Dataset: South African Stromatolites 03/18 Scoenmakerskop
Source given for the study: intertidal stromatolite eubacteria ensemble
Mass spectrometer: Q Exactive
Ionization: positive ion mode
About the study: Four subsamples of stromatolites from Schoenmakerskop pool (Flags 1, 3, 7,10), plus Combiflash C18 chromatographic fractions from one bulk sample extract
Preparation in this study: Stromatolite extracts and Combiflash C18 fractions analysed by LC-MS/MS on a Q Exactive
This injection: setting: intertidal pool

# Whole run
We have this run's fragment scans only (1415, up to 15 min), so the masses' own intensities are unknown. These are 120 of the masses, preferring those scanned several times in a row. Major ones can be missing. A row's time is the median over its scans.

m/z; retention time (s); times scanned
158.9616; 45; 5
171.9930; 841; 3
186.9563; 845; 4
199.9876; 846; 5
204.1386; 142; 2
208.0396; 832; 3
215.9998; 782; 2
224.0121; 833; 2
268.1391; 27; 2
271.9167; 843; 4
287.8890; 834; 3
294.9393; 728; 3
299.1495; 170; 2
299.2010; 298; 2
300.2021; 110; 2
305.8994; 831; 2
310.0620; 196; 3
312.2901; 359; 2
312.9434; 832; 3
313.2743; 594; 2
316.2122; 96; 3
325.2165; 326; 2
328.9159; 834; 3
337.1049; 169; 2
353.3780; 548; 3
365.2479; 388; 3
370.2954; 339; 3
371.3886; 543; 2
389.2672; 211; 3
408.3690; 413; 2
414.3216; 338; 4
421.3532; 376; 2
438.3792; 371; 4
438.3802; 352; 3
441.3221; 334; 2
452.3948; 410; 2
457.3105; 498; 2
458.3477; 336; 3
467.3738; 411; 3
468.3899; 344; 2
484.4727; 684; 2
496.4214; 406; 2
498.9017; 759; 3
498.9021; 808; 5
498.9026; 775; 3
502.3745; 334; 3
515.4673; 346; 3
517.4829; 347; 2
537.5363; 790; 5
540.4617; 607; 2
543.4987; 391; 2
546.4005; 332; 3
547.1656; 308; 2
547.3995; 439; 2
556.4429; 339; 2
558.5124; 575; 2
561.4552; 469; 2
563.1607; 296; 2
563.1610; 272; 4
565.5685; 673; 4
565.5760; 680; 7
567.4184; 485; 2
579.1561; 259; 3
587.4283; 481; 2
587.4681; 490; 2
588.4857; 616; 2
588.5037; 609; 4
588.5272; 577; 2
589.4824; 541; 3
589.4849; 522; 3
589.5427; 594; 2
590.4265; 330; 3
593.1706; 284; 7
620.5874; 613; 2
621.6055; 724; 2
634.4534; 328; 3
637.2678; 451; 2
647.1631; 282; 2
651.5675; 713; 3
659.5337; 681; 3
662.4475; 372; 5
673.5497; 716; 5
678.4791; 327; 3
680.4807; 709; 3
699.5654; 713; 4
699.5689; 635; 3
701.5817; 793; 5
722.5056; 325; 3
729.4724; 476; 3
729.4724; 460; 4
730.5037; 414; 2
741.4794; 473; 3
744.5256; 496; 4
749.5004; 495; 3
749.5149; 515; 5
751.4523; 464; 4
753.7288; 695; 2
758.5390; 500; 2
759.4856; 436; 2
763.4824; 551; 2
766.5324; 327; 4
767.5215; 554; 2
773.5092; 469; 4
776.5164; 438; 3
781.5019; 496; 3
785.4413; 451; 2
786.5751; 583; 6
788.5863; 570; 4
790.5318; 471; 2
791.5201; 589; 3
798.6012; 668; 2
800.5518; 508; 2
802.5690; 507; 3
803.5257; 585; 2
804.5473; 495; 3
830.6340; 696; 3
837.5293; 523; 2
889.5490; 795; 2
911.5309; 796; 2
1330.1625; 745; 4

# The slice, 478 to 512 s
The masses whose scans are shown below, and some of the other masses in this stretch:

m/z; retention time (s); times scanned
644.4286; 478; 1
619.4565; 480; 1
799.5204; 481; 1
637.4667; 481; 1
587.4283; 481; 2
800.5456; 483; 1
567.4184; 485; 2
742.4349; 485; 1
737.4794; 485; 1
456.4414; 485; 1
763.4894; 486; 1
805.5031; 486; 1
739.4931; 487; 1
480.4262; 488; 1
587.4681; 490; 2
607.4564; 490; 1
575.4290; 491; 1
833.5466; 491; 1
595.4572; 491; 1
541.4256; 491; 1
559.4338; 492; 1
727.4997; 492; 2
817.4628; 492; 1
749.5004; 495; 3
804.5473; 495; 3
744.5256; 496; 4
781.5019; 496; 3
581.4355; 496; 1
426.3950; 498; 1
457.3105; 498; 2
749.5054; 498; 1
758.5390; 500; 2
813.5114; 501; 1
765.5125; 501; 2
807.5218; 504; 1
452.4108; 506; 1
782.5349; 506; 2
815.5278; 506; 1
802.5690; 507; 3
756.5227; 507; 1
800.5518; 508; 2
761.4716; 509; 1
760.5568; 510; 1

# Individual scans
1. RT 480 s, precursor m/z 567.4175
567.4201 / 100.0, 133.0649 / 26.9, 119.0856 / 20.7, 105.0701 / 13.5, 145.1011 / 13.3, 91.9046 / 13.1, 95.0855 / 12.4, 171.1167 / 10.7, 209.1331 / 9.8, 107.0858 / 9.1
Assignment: Likely formula C40H54O2 ([M+H]+, ion C40H55O2+). Confidence 0.89. Class: Prenol lipids.
Assigned peaks: 95.0855 C7H11+; 105.0701 C8H9+; 107.0858 C8H11+; 119.0856 C9H11+; 133.0649 C9H9O+; 145.1011 C11H13+; 171.1167 C13H15+; 209.1331 C16H17+; 567.4201 C40H55O2+ (precursor)
Ranked candidates for C40H54O2 [M+H]+: 0.17 3'-Hydroxyechinenone, CC(C=CC=C(C)C=CC1=C(C)CC(O)CC1(C)C)=CC=CC=C(C)C=CC=C(C)C=CC1=C(C)C(=O)CCC1(C)C; 0.10 4'-hydroxyechinenone, CC(C=CC=C(C)C=CC1=C(C)C(=O)CCC1(C)C)=CC=CC=C(C)C=CC=C(C)C=CC1=C(C)C(O)CCC1(C)C; 0.04 CC(C=CC=C(C)C=CC1=C(C)C(=O)CCC1(C)C)=CC=CC=C(C)C=CC=C(C)C=CC1=C(C)CCC(O)C1(C)C; 0.69 other

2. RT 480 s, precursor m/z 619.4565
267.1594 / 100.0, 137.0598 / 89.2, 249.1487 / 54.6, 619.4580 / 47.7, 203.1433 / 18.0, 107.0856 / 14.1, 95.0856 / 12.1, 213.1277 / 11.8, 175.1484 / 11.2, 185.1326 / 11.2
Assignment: Candidate ion formulas, none certain: C37H63O7+ 0.75. The first would be C37H62O7 as [M+H]+. Assuming C37H63O7+: fragments: 267.1594 C15H23O4+, 249.1487 C15H21O3+, 213.1277 C15H17O+, 203.1433 C14H19O+, 185.1326 C14H17+, 175.1484 C13H19+, 137.0598 C8H9O2+, 107.0856 C8H11+, 95.0856 C7H11+.

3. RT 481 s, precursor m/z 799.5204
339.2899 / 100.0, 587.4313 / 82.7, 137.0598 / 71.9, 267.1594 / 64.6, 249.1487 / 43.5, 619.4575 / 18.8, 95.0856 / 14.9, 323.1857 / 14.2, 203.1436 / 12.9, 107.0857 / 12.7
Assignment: Neutral losses: C6H12O6 to 619.4575. Small ions: 107.0857 C8H11+, 95.0856 C7H11+.

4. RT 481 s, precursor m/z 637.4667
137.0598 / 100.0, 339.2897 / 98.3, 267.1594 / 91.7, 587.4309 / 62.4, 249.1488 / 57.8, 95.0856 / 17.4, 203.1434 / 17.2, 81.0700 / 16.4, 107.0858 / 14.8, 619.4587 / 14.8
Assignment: Candidate ion formulas, none certain: C37H65O8+ 0.83. The first would be C37H64O8 as [M+H]+. Assuming C37H65O8+: fragment formulas: 619.4587 C37H63O7+, 587.4309 C36H59O6+, 339.2897 C21H39O3+, 267.1594 C15H23O4+, 249.1488 C15H21O3+, 203.1434 C14H19O+, 137.0598 C8H9O2+, 107.0858 C8H11+, 95.0856 C7H11+, 81.0700 C6H9+.

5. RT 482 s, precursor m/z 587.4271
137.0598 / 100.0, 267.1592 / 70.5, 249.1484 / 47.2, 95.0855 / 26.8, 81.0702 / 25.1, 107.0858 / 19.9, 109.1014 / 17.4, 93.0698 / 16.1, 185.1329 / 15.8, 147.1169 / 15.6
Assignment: Candidate ion formulas, none certain: C31H59N2O8+ 0.66. The first would be C31H55NO8 as [M+NH4]+. Assuming C31H59N2O8+: fragments: 267.1592 C15H23O4+, 249.1484 C15H21O3+, 185.1329 C14H17+, 147.1169 C11H15+, 137.0598 C8H9O2+, 109.1014 C8H13+, 107.0858 C8H11+, 95.0855 C7H11+, 93.0698 C7H9+, 81.0702 C6H9+.

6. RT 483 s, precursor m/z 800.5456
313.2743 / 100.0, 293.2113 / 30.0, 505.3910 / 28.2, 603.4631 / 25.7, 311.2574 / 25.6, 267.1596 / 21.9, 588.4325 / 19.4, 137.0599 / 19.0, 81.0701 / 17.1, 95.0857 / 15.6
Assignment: Small ions: 95.0857 C7H11+, 81.0701 C6H9+.

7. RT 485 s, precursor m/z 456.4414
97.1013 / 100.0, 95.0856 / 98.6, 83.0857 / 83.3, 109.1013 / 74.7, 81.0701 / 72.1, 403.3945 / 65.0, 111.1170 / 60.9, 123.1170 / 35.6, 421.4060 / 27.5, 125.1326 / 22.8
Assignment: Ion formula C28H58NO3+; adduct and structure open. Confidence 0.99.
Assigned peaks: 81.0701 C6H9+; 83.0857 C6H11+; 95.0856 C7H11+; 97.1013 C7H13+; 109.1013 C8H13+; 111.1170 C8H15+; 123.1170 C9H15+; 125.1326 C9H17+; 403.3945 C28H51O+; 421.4060 C28H53O2+

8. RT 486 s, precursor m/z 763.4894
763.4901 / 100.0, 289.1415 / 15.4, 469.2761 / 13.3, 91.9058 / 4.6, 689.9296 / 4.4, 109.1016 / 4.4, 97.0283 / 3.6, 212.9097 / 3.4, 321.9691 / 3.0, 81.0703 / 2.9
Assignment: Small ions: 109.1016 C8H13+, 97.0283 C5H5O2+, 81.0703 C6H9+.

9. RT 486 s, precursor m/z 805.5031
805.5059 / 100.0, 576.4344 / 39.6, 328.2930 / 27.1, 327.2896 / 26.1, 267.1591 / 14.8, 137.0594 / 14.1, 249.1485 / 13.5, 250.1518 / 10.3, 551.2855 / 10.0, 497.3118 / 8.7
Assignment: No annotation.

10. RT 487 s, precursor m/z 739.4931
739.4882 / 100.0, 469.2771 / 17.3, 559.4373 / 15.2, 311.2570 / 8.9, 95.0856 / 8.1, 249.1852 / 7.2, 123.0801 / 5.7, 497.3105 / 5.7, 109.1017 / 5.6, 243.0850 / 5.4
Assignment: Small ions: 109.1017 C8H13+, 95.0856 C7H11+.

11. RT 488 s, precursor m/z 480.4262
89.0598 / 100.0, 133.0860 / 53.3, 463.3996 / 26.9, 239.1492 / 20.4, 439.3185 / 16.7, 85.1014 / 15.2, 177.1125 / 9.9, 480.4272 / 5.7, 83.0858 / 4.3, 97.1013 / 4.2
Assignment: [M+NH4]+ of C26H54O6; a weak lead is 2-[2-[2-[2-(2-hexadecoxyethoxy)ethoxy]ethoxy]ethoxy]ethanol, CCCCCCCCCCCCCCCCOCCOCCOCCOCCOCCO or something close to it. Confidence 0.69. Class: Organooxygen compounds.
Assigned peaks: 83.0858 C6H11+; 85.1014 C6H13+; 97.1013 C7H13+; 239.1492 C10H23O6+; 463.3996 C26H55O6+; 480.4272 C26H58NO6+ (precursor)

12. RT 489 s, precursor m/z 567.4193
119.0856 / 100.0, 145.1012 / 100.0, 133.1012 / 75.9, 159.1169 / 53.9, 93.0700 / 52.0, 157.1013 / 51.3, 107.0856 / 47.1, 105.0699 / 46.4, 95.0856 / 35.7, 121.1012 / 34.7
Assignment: Ion formula C40H55O2+; adduct and structure open. Confidence 1.00. Class: Prenol lipids.
Assigned peaks: 93.0700 C7H9+; 95.0856 C7H11+; 105.0699 C8H9+; 107.0856 C8H11+; 119.0856 C9H11+; 121.1012 C9H13+; 133.1012 C10H13+; 145.1012 C11H13+; 157.1013 C12H13+; 159.1169 C12H15+

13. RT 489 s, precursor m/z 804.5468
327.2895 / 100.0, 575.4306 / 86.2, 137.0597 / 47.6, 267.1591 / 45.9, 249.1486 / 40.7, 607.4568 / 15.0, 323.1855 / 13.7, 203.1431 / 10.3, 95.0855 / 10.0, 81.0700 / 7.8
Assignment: Small ions: 95.0855 C7H11+, 81.0700 C6H9+.

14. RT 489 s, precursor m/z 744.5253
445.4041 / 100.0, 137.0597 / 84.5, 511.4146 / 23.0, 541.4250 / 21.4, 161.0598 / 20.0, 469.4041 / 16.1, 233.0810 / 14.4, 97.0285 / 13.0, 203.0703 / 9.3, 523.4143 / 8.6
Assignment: Best ion formula, uncertain: C40H74NO11+. Confidence 0.68.
Assigned peaks: 97.0285 C5H5O2+; 137.0597 C8H9O2+; 161.0598 C10H9O2+; 203.0703 C12H11O3+; 233.0810 C13H13O4+; 445.4041 C30H53O2+

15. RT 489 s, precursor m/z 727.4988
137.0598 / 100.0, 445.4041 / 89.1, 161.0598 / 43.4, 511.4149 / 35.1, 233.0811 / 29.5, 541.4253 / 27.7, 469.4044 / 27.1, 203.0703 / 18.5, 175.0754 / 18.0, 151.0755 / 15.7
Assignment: Unknown.

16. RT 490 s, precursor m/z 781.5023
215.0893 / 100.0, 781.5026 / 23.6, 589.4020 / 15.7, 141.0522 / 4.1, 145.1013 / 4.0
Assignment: Likely formula C48H70O7 ([M+Na]+, ion C48H70NaO7+). Confidence 0.98. Class: Prenol lipids.
Assigned peaks: 141.0522 C5H10NaO3+; 145.1013 C11H13+; 215.0893 C8H16NaO5+; 589.4020 C40H54NaO2+; 781.5026 C48H70NaO7+ (precursor)
Ranked candidates for C48H70O7 [M+Na]+: 0.43 Myxol 2'-(2,4-di-O-methyl-fucoside), COC1C(C)OC(OC(C=CC(C)=CC=CC(C)=CC=CC(C)=CC=CC=C(C)C=CC=C(C)C=CC2=C(C)CC(O)CC2(C)C)C(C)(C)O)C(OC)C1O; 0.57 other

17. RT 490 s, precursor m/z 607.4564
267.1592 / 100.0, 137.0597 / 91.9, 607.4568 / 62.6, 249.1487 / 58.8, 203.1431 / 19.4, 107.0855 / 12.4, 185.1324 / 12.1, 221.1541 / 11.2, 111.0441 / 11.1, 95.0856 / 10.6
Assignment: Candidate ion formulas, none certain: C36H63O7+ 0.54. The first would be C36H62O7 as [M+H]+. Assuming C36H63O7+: fragments: 267.1592 C15H23O4+, 249.1487 C15H21O3+, 221.1541 C14H21O2+, 203.1431 C14H19O+, 185.1324 C14H17+, 137.0597 C8H9O2+, 111.0441 C6H7O2+, 107.0855 C8H11+, 95.0856 C7H11+.

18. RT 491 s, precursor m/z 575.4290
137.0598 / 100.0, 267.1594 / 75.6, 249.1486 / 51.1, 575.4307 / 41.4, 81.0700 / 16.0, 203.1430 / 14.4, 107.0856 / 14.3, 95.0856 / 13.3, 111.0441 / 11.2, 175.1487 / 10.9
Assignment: Best ion formula, uncertain: C35H59O6+. This ion alone may not settle the call. Confidence 0.52.
Assigned peaks: 81.0700 C6H9+; 95.0856 C7H11+; 107.0856 C8H11+; 111.0441 C6H7O2+; 137.0598 C8H9O2+; 175.1487 C13H19+; 203.1430 C14H19O+; 249.1486 C15H21O3+; 267.1594 C15H23O4+; 575.4307 C35H59O6+ (precursor)

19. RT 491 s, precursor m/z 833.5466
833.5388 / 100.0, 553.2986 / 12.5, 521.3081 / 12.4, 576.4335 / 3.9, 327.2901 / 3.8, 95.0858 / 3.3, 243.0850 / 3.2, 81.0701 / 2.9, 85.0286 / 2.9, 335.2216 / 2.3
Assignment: Small ions: 95.0858 C7H11+, 85.0286 C4H5O2+, 81.0701 C6H9+.

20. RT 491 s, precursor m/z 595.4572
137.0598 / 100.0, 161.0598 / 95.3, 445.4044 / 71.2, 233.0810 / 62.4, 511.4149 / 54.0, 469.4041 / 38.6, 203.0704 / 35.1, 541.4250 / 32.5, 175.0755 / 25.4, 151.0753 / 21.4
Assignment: Likely formula C35H62O7 ([M+H]+, ion C35H63O7+). Confidence 0.87. Class: Organooxygen compounds.
Assigned peaks: 137.0598 C8H9O2+; 151.0753 C9H11O2+; 161.0598 C10H9O2+; 175.0755 C11H11O2+; 203.0704 C12H11O3+; 233.0810 C13H13O4+; 445.4044 C30H53O2+; 469.4041 C32H53O2+; 511.4149 C34H55O3+; 541.4250 C35H57O4+

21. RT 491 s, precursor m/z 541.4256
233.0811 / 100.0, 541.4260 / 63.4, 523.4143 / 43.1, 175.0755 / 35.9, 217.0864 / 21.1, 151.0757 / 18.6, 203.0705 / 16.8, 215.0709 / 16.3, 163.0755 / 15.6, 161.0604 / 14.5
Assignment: Ion formula C35H57O4+; adduct and structure open. Confidence 0.97.
Assigned peaks: 151.0757 C9H11O2+; 161.0604 C10H9O2+; 163.0755 C10H11O2+; 175.0755 C11H11O2+; 203.0705 C12H11O3+; 215.0709 C13H11O3+; 217.0864 C13H13O3+; 233.0811 C13H13O4+; 523.4143 C35H55O3+; 541.4260 C35H57O4+ (precursor)

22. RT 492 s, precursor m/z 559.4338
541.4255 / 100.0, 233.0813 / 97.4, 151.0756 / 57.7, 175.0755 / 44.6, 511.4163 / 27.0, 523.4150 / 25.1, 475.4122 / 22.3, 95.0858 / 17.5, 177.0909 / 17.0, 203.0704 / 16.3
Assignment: Best ion formula, uncertain: C35H59O5+. This ion alone may not settle the call. Confidence 0.59.
Assigned peaks: 95.0858 C7H11+; 151.0756 C9H11O2+; 175.0755 C11H11O2+; 177.0909 C11H13O2+; 203.0704 C12H11O3+; 233.0813 C13H13O4+; 511.4163 C34H55O3+; 523.4150 C35H55O3+; 541.4255 C35H57O4+

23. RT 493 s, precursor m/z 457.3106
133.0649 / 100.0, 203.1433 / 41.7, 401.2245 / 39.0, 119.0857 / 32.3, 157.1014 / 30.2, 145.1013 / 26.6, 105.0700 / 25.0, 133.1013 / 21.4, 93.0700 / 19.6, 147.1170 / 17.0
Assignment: Likely formula C32H40O2 ([M+H]+, ion C32H41O2+). Confidence 0.93. Class: Prenol lipids.
Assigned peaks: 93.0700 C7H9+; 105.0700 C8H9+; 119.0857 C9H11+; 133.0649 C9H9O+; 133.1013 C10H13+; 145.1013 C11H13+; 147.1170 C11H15+; 157.1014 C12H13+; 203.1433 C14H19O+
Ranked candidates for C32H40O2 [M+H]+: 0.21 CC(C=CC=C(C)C=CC=O)=CC=CC=C(C)C=CC=C(C)C=CC1=C(C)C(=O)CCC1(C)C (in silico); 0.79 other

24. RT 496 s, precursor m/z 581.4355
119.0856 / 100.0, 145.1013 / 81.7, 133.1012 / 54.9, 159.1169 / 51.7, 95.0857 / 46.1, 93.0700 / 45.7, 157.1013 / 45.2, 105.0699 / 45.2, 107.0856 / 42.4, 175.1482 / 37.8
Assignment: Candidate ion formulas, none certain: C41H57O2+ 0.87. Assuming C41H57O2+: assigned ions: 175.1482 C13H19+, 159.1169 C12H15+, 157.1013 C12H13+, 145.1013 C11H13+, 133.1012 C10H13+, 119.0856 C9H11+, 107.0856 C8H11+, 105.0699 C8H9+, 95.0857 C7H11+, 93.0700 C7H9+.

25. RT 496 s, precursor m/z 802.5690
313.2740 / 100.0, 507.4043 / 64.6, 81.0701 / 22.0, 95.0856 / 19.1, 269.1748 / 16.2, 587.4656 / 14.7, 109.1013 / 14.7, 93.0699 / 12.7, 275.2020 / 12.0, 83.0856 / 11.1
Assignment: Small ions: 109.1013 C8H13+, 95.0856 C7H11+, 93.0699 C7H9+, 83.0856 C6H11+, 81.0701 C6H9+.

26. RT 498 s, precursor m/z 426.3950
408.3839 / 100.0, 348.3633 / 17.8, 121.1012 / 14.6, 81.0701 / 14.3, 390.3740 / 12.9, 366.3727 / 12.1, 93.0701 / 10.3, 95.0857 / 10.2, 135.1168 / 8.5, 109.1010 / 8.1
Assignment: A weak lead: Cer 26:1;O2, C26H51NO3, [M+H]+. Confidence 0.51.
Assigned peaks: 81.0701 C6H9+; 93.0701 C7H9+; 95.0857 C7H11+; 109.1010 C8H13+; 121.1012 C9H13+; 135.1168 C10H15+; 348.3633 C24H46N+; 366.3727 C24H48NO+; 390.3740 C26H48NO+; 408.3839 C26H50NO2+

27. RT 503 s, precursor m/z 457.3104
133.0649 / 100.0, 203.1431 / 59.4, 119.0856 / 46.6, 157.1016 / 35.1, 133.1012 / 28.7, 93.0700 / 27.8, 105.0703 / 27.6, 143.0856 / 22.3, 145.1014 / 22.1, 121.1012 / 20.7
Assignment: Likely formula C32H40O2 ([M+H]+, ion C32H41O2+). Confidence 0.93. Class: Prenol lipids.
Assigned peaks: 93.0700 C7H9+; 105.0703 C8H9+; 119.0856 C9H11+; 121.1012 C9H13+; 133.0649 C9H9O+; 133.1012 C10H13+; 143.0856 C11H11+; 145.1014 C11H13+; 157.1016 C12H13+; 203.1431 C14H19O+
Ranked candidates for C32H40O2 [M+H]+: 0.21 CC(C=CC=C(C)C=CC=O)=CC=CC=C(C)C=CC=C(C)C=CC1=C(C)C(=O)CCC1(C)C (in silico); 0.79 other

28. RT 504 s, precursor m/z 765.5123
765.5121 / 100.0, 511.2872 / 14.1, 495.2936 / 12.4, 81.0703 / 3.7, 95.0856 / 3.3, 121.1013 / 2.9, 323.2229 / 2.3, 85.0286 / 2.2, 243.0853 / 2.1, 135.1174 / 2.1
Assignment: Small ions: 135.1174 C10H15+, 121.1013 C9H13+, 95.0856 C7H11+, 85.0286 C4H5O2+, 81.0703 C6H9+.

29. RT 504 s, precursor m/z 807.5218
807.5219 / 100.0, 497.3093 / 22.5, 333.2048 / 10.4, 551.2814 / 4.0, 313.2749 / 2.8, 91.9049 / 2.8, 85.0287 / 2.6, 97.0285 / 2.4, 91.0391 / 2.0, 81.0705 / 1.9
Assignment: Best ion formula, uncertain: C43H76NaO12+. Confidence 0.69.
Assigned peaks: 81.0705 C6H9+; 85.0287 C4H5O2+; 91.0391 C3H7O3+; 97.0285 C5H5O2+; 313.2749 C19H37O3+; 333.2048 C18H30NaO4+; 497.3093 C25H46NaO8+; 551.2814 C27H44NaO10+; 807.5219 C43H76NaO12+ (precursor)

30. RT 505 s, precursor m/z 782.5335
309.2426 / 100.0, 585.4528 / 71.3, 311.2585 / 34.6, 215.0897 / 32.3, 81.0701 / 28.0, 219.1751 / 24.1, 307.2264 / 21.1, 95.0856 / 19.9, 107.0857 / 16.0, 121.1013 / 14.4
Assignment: Small ions: 121.1013 C9H13+, 107.0857 C8H11+, 95.0856 C7H11+, 81.0701 C6H9+.

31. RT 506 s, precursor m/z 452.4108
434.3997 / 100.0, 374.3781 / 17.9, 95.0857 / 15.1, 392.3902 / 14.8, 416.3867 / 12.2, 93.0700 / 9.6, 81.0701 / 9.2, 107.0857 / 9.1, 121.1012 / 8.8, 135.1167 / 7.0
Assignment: A weak lead: Cer 28:2;O2, C28H53NO3, [M+H]+. Confidence 0.68.
Assigned peaks: 81.0701 C6H9+; 93.0700 C7H9+; 95.0857 C7H11+; 107.0857 C8H11+; 121.1012 C9H13+; 135.1167 C10H15+; 374.3781 C26H48N+; 392.3902 C26H50NO+; 434.3997 C28H52NO2+

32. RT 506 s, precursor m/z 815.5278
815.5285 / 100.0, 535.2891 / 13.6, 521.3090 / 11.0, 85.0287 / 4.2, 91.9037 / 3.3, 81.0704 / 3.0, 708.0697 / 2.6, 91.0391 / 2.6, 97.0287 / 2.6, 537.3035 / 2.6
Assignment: Small ions: 97.0287 C5H5O2+, 91.0391 C3H7O3+, 85.0287 C4H5O2+, 81.0704 C6H9+.

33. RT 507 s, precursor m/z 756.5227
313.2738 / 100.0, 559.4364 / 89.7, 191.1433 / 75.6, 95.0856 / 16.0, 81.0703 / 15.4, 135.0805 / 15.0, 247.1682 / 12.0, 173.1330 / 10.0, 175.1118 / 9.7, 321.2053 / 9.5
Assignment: Small ions: 173.1330 C13H17+, 135.0805 C9H11O+, 95.0856 C7H11+, 81.0703 C6H9+.

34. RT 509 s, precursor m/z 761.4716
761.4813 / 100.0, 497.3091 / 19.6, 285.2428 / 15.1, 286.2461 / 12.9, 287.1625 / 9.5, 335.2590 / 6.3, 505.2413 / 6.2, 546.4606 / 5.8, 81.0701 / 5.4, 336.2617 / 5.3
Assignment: Small ions: 81.0701 C6H9+.

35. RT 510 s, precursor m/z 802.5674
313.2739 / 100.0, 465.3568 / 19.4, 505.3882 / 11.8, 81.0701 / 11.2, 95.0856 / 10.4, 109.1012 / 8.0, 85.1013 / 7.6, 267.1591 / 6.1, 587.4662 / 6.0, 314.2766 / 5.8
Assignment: Small ions: 109.1012 C8H13+, 95.0856 C7H11+, 85.1013 C6H13+, 81.0701 C6H9+.

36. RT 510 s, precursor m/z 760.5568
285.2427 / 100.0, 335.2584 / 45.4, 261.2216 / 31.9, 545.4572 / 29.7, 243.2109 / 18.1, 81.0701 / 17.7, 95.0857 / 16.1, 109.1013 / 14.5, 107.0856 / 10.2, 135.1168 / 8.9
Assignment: Small ions: 135.1168 C10H15+, 109.1013 C8H13+, 107.0856 C8H11+, 95.0857 C7H11+, 81.0701 C6H9+.

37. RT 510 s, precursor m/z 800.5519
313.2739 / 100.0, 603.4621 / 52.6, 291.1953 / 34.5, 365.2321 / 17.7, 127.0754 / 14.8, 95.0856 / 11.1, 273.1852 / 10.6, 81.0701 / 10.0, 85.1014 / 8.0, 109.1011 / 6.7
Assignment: Small ions: 127.0754 C7H11O2+, 109.1011 C8H13+, 95.0856 C7H11+, 85.1014 C6H13+, 81.0701 C6H9+.

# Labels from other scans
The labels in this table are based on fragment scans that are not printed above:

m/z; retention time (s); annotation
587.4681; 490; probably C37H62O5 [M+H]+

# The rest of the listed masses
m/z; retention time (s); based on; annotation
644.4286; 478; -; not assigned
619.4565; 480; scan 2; not assigned
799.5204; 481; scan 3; not assigned
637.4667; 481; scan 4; not assigned
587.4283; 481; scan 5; not assigned
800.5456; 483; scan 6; not assigned
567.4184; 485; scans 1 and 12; probably C40H54O2 [M+H]+
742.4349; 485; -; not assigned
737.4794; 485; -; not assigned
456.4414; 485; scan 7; C28H58NO3+
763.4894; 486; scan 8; not assigned
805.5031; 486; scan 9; not assigned
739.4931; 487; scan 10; not assigned
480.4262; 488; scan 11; tentatively 2-[2-[2-[2-(2-hexadecoxyethoxy)ethoxy]ethoxy]ethoxy]ethanol or an isomer, C26H54O6 [M+NH4]+, usually a lab contaminant
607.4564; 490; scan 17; not assigned
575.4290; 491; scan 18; tentatively C35H59O6+
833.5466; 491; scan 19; not assigned
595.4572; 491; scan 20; probably C35H62O7 [M+H]+
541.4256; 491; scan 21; C35H57O4+
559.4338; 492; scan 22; tentatively C35H59O5+
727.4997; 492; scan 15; not assigned
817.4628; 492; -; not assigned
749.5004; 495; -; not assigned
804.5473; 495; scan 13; not assigned
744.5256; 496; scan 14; tentatively C40H74NO11+
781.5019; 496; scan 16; probably C48H70O7 [M+Na]+
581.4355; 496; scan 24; not assigned
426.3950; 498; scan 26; tentatively Cer 26:1;O2, C26H51NO3 [M+H]+
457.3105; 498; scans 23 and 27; probably C32H40O2 [M+H]+
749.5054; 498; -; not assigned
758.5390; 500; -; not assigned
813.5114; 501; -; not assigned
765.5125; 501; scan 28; not assigned
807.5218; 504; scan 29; tentatively C43H76NaO12+
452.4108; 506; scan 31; tentatively Cer 28:2;O2, C28H53NO3 [M+H]+
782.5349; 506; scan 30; not assigned
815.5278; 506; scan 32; not assigned
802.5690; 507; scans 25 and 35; not assigned
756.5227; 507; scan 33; not assigned
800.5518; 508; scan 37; not assigned
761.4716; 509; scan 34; not assigned
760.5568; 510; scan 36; not assigned